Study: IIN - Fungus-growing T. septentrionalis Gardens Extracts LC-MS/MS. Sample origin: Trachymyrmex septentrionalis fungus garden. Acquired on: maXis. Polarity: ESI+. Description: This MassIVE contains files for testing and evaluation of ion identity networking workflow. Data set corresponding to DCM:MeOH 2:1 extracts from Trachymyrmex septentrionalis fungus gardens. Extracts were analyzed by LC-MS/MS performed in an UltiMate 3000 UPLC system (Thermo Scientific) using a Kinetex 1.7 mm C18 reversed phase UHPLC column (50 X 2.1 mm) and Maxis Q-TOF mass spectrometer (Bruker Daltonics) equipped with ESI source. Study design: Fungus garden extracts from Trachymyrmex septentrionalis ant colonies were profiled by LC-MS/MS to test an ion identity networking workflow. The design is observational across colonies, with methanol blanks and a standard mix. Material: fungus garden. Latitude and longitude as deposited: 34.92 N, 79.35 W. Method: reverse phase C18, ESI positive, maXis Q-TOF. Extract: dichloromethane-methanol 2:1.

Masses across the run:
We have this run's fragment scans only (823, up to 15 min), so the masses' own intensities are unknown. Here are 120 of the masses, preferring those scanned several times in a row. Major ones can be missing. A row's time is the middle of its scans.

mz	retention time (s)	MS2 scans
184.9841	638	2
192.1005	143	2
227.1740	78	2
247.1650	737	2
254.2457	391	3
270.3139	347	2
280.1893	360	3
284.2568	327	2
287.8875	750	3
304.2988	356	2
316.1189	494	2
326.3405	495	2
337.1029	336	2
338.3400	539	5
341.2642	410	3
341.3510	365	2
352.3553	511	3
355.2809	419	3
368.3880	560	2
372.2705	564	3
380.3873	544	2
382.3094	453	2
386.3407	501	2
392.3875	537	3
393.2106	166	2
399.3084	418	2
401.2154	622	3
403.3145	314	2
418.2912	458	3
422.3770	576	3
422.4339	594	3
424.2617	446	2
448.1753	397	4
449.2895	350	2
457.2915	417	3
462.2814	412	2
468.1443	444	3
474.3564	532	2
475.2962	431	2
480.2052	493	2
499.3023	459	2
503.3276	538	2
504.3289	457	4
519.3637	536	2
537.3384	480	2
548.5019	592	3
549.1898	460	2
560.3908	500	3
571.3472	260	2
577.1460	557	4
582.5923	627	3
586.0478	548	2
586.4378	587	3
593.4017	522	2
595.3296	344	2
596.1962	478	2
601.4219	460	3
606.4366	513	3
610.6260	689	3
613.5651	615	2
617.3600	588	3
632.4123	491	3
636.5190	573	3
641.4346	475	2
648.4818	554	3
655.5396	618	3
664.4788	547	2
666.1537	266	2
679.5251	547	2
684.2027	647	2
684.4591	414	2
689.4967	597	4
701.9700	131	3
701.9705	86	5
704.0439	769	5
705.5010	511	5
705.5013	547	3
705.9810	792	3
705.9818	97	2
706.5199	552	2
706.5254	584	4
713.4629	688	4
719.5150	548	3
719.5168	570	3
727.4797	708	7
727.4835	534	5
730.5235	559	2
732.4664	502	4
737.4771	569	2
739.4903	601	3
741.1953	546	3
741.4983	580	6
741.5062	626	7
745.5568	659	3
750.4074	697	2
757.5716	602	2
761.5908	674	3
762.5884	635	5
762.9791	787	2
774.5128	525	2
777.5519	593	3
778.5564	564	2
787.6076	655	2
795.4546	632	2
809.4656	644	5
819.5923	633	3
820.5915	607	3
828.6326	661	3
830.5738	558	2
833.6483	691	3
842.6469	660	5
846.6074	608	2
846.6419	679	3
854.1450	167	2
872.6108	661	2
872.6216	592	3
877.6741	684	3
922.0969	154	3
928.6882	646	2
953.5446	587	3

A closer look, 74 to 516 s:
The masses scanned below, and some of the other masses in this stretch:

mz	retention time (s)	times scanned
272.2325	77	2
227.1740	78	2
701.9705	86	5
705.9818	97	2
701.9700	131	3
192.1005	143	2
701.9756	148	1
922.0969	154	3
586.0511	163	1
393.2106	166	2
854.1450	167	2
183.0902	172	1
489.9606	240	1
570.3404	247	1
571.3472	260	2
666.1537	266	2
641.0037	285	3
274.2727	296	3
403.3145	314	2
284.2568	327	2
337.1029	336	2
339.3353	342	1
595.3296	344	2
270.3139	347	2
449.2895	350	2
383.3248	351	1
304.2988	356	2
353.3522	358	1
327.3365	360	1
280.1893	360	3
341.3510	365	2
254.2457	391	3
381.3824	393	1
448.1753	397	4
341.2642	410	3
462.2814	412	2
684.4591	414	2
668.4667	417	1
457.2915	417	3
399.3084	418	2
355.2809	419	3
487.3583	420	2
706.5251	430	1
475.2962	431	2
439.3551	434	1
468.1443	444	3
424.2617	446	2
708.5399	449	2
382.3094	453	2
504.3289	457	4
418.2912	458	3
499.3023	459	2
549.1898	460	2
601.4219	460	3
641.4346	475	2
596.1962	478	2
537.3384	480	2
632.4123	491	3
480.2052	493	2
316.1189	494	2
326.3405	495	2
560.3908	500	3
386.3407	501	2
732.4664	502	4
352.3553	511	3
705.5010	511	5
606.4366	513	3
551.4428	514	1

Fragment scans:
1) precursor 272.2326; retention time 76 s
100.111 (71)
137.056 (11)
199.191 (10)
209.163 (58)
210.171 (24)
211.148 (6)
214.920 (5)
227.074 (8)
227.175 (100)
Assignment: Neutral losses: C2H7N to 227.175. Candidate ion formulas, none certain: C14H30N3O2+ 0.51. If right, neutral C14H29N3O2, [M+H]+. If C14H30N3O2+: peaks explained: 227.175 C12H23N2O2+, 209.163 C12H21N2O+, 100.111 C6H14N+. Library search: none.

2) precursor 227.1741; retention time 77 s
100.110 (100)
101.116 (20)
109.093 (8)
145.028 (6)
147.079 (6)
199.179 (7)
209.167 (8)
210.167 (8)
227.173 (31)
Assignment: Ion formula probably C12H23N2O2+. This scan alone may not settle the call. Some main peaks are unassigned, so the spectrum may be mixed.

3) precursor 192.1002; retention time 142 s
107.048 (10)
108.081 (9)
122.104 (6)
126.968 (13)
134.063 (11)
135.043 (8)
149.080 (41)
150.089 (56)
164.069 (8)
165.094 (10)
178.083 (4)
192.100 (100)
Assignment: The ion is C11H14NO2+. This scan alone may not settle the call. Some main peaks are unassigned, so the spectrum may be mixed.

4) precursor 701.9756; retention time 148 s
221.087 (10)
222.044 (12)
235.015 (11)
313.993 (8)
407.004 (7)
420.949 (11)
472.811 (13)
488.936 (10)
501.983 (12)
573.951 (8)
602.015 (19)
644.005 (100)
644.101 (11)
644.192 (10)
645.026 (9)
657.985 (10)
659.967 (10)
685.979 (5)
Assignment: Neutral losses: C2H2O to 659.967, CO2 to 657.985. Formula: undetermined. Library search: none.

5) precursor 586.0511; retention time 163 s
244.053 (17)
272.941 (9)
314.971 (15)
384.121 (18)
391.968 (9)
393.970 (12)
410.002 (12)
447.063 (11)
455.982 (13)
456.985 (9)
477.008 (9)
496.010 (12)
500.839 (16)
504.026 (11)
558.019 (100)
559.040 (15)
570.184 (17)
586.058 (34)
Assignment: Neutral losses: HCN to 559.040, C2H4 to 558.019. Formula: undetermined. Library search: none.

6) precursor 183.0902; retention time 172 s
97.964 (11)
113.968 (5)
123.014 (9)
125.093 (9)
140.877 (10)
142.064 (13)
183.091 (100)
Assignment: The ion is C12H11N2+. This scan alone may not settle the call.

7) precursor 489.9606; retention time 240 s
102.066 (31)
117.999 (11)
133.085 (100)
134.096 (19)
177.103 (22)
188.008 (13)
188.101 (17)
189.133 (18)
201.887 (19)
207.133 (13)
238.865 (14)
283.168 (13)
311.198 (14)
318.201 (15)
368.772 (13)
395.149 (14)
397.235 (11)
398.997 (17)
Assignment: Fragments with one fitting formula: 134.096 C9H12N+. Formula: undetermined. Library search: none.

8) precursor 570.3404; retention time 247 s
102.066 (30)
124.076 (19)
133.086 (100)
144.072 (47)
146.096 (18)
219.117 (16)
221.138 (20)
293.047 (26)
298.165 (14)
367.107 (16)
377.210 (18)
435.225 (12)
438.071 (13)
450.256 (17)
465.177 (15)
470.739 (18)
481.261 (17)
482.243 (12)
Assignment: Fragments with one fitting formula: 146.096 C10H12N+, 124.076 C7H10NO+. Formula: undetermined. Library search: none.

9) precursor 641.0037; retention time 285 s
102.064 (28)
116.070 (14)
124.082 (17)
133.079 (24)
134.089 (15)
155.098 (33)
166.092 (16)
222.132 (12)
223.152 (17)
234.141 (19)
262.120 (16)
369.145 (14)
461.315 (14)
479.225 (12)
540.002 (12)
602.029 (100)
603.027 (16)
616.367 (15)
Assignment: Fragments with one fitting formula: 116.070 C5H10NO2+. Formula: undetermined. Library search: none.

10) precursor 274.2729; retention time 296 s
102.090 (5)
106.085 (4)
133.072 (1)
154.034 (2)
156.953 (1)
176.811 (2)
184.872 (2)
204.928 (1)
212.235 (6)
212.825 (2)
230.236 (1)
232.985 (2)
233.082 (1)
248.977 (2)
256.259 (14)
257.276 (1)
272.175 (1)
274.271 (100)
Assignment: Ion formula probably C16H36NO2+. This scan alone may not settle the call.

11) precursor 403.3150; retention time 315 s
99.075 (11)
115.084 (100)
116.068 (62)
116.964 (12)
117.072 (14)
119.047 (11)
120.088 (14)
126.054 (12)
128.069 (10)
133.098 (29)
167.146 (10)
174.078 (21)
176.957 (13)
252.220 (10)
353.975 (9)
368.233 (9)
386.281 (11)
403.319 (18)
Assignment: Ion formula probably C21H43N2O5+.

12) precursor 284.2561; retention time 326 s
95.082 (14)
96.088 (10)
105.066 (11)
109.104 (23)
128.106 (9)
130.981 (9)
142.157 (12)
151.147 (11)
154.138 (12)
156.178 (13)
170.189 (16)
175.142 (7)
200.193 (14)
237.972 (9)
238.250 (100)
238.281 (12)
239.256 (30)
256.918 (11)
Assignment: Ion formula probably C17H34NO2+. This scan alone may not settle the call. Some main peaks are unassigned, so the spectrum may be mixed.

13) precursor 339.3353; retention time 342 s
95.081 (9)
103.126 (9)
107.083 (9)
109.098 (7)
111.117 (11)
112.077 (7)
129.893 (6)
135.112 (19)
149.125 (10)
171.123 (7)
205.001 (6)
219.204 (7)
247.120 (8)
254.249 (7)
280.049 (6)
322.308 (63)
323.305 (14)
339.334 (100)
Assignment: C21H43N2O+; most likely C21H42N2O as [M+H]+. No structure assigned. Estimated probability 0.84.
Fragment ions: m/z 339.334 C21H43N2O+ (precursor) | m/z 323.305 C20H39N2O+ (CH4 lost) | m/z 322.308 C21H40NO+ (NH3 lost) | m/z 254.249 C16H32NO+ (C5H11N lost) | m/z 112.077 C6H10NO+ | m/z 111.117 C8H15+

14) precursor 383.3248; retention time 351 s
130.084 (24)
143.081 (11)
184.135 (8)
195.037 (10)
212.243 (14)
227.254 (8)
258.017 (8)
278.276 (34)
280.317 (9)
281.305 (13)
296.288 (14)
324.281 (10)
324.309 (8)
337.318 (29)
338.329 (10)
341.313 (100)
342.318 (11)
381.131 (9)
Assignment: Neutral losses: C2H2O to 341.313, CH2O2 to 337.318. Formula: undetermined. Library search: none.

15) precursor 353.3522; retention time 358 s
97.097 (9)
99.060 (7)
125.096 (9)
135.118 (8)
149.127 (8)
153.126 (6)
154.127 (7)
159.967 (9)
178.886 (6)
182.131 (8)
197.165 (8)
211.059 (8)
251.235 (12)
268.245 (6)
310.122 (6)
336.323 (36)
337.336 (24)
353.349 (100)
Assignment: Fragments with one fitting formula: 149.127 C6H17N2O2+, 135.118 C10H15+. Formula: undetermined. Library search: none.

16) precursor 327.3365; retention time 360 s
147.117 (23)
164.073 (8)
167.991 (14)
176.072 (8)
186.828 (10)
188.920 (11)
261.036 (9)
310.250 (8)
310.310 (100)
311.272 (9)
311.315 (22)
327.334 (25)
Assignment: C20H43N2O+; most likely C20H42N2O as [M+H]+. No structure assigned. Estimated probability 0.80.
Candidates for C20H42N2O [M+H]+, with the chance of each: N-(2-aminoethyl)octadecanamide, CCCCCCCCCCCCCCCCCC(=O)NCCN: 26% | N-(12-aminododecyl)octanamide, CCCCCCCC(=O)NCCCCCCCCCCCCN: 7% | 4-amino-N-hexadecylbutanamide, CCCCCCCCCCCCCCCCNC(=O)CCCN: 6% | palmitoylputrescine, CCCCCCCCCCCCCCCC(=O)NCCCCN: 5% | other: 56%
Fragment ions: m/z 327.334 C20H43N2O+ (precursor) | m/z 310.310 C20H40NO+ (NH3 lost) | m/z 147.117 C11H15+

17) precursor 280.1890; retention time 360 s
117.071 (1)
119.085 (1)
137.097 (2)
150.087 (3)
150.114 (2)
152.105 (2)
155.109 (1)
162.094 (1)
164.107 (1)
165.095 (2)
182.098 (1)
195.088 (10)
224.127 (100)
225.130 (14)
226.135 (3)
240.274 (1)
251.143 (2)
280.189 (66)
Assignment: C16H26NO3+; most likely C16H25NO3 as [M+H]+. No structure assigned. Estimated probability 0.96.
Fragment ions: m/z 280.189 C16H26NO3+ (precursor) | m/z 224.127 C12H18NO3+ (C4H8 lost)

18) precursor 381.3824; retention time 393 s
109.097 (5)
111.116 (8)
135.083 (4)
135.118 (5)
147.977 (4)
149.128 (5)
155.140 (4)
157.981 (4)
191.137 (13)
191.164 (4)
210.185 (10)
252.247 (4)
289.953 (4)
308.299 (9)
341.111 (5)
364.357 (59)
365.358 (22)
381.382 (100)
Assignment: C24H49N2O+; most likely C24H48N2O as [M+H]+. No structure assigned. Estimated probability 0.98. Class: Fatty Acyls.
Fragment ions: m/z 381.382 C24H49N2O+ (precursor) | m/z 364.357 C24H46NO+ (NH3 lost) | m/z 210.185 C13H24NO+ | m/z 111.116 C8H15+

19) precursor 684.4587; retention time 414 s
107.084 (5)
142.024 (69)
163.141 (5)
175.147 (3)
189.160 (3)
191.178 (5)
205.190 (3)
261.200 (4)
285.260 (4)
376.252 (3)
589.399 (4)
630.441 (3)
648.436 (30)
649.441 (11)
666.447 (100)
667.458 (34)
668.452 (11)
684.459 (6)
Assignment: Neutral losses: H2O to 666.447, 2 H2O to 648.436. Formula: undetermined. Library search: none.

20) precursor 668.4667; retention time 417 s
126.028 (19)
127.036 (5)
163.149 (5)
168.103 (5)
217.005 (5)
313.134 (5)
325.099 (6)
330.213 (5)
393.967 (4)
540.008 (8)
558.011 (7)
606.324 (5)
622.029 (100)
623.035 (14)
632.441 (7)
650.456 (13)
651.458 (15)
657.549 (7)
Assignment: Neutral losses: H2O to 650.456. Fragments with one fitting formula: 163.149 C12H19+. Formula: undetermined. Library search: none.

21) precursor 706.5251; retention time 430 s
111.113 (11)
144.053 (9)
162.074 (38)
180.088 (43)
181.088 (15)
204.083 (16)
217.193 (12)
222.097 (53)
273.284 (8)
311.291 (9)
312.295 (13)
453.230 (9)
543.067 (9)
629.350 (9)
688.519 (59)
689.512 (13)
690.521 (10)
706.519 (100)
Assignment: C41H72NO8+; most likely C41H71NO8 as [M+H]+. No structure assigned.

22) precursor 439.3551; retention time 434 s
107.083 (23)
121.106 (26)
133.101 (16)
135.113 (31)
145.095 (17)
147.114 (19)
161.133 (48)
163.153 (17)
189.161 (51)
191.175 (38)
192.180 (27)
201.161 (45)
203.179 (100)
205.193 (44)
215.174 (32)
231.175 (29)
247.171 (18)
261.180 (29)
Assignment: The ion is C30H47O2+. Some main peaks are unassigned, so the spectrum may be mixed.

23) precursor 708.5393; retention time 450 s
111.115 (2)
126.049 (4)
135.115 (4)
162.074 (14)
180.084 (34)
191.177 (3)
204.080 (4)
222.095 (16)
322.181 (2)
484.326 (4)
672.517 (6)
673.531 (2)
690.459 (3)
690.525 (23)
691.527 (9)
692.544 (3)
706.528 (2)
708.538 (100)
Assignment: The ion is C41H74NO8+.

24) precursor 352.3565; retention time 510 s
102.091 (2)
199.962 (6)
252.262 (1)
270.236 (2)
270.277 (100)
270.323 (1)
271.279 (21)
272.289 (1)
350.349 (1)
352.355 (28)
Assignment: C23H46NO+; most likely C23H45NO as [M+H]+. No structure assigned. Estimated probability 0.91.
Candidates for C23H45NO [M+H]+, with the chance of each: N-cyclohexylheptadecanamide, CCCCCCCCCCCCCCCCC(=O)NC1CCCCC1: 25% | CCCCCCCCCCCCCCCC(=O)N(C)C1CCCCC1 (in silico): 4% | other: 71%
Fragment ions: m/z 270.277 C17H36NO+ (C6H10 lost)

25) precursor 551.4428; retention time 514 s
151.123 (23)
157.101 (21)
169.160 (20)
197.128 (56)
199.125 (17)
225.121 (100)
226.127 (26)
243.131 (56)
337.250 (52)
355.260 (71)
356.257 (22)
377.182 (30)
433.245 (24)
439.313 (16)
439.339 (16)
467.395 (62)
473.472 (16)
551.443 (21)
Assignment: Fragments with one fitting formula: 169.160 C11H21O+, 151.123 C9H15N2+. Formula: undetermined. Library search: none.

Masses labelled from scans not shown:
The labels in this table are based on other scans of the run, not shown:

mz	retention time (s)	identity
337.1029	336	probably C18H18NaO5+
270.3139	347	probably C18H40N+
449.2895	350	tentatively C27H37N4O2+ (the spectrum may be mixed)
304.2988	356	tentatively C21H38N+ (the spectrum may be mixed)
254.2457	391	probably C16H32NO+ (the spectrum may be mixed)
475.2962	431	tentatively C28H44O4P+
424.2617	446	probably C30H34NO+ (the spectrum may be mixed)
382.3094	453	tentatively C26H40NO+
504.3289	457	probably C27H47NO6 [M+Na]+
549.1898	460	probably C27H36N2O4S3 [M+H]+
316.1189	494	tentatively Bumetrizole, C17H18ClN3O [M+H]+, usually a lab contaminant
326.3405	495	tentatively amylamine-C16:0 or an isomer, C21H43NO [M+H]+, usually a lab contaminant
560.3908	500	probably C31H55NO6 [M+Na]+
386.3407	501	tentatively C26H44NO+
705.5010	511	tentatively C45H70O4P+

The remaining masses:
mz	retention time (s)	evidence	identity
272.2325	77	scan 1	no label
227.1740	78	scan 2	tentatively C12H23N2O2+ (the spectrum may be mixed)
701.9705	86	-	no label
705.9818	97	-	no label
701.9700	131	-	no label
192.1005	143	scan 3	probably C11H14NO2+ (the spectrum may be mixed)
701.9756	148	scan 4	no label
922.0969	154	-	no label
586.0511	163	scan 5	no label
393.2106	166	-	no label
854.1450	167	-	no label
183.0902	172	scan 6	probably C12H11N2+
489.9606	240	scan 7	no label
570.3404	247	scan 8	no label
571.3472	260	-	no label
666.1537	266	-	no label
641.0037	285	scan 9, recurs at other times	no label (perhaps background, or a peak's tail)
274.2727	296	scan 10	tentatively C16H36NO2+
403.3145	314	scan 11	tentatively C21H43N2O5+
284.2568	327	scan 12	tentatively C17H34NO2+ (the spectrum may be mixed)
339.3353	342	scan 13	probably C21H42N2O [M+H]+
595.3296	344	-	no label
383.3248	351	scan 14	no label
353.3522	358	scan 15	no label
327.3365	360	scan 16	probably C20H42N2O [M+H]+
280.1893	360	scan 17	probably C16H25NO3 [M+H]+
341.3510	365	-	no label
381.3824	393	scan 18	probably C24H48N2O [M+H]+
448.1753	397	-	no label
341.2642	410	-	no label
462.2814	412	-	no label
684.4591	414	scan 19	no label
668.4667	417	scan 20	no label
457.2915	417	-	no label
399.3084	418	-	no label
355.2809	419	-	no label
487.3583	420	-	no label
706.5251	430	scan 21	probably C41H71NO8 [M+H]+
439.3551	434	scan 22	probably C30H47O2+ (the spectrum may be mixed)
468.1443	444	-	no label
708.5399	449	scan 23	probably C41H74NO8+
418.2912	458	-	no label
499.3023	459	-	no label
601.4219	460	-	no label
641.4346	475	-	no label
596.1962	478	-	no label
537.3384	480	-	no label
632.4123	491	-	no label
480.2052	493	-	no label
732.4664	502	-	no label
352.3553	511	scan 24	probably C23H45NO [M+H]+
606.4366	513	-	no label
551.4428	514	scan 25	no label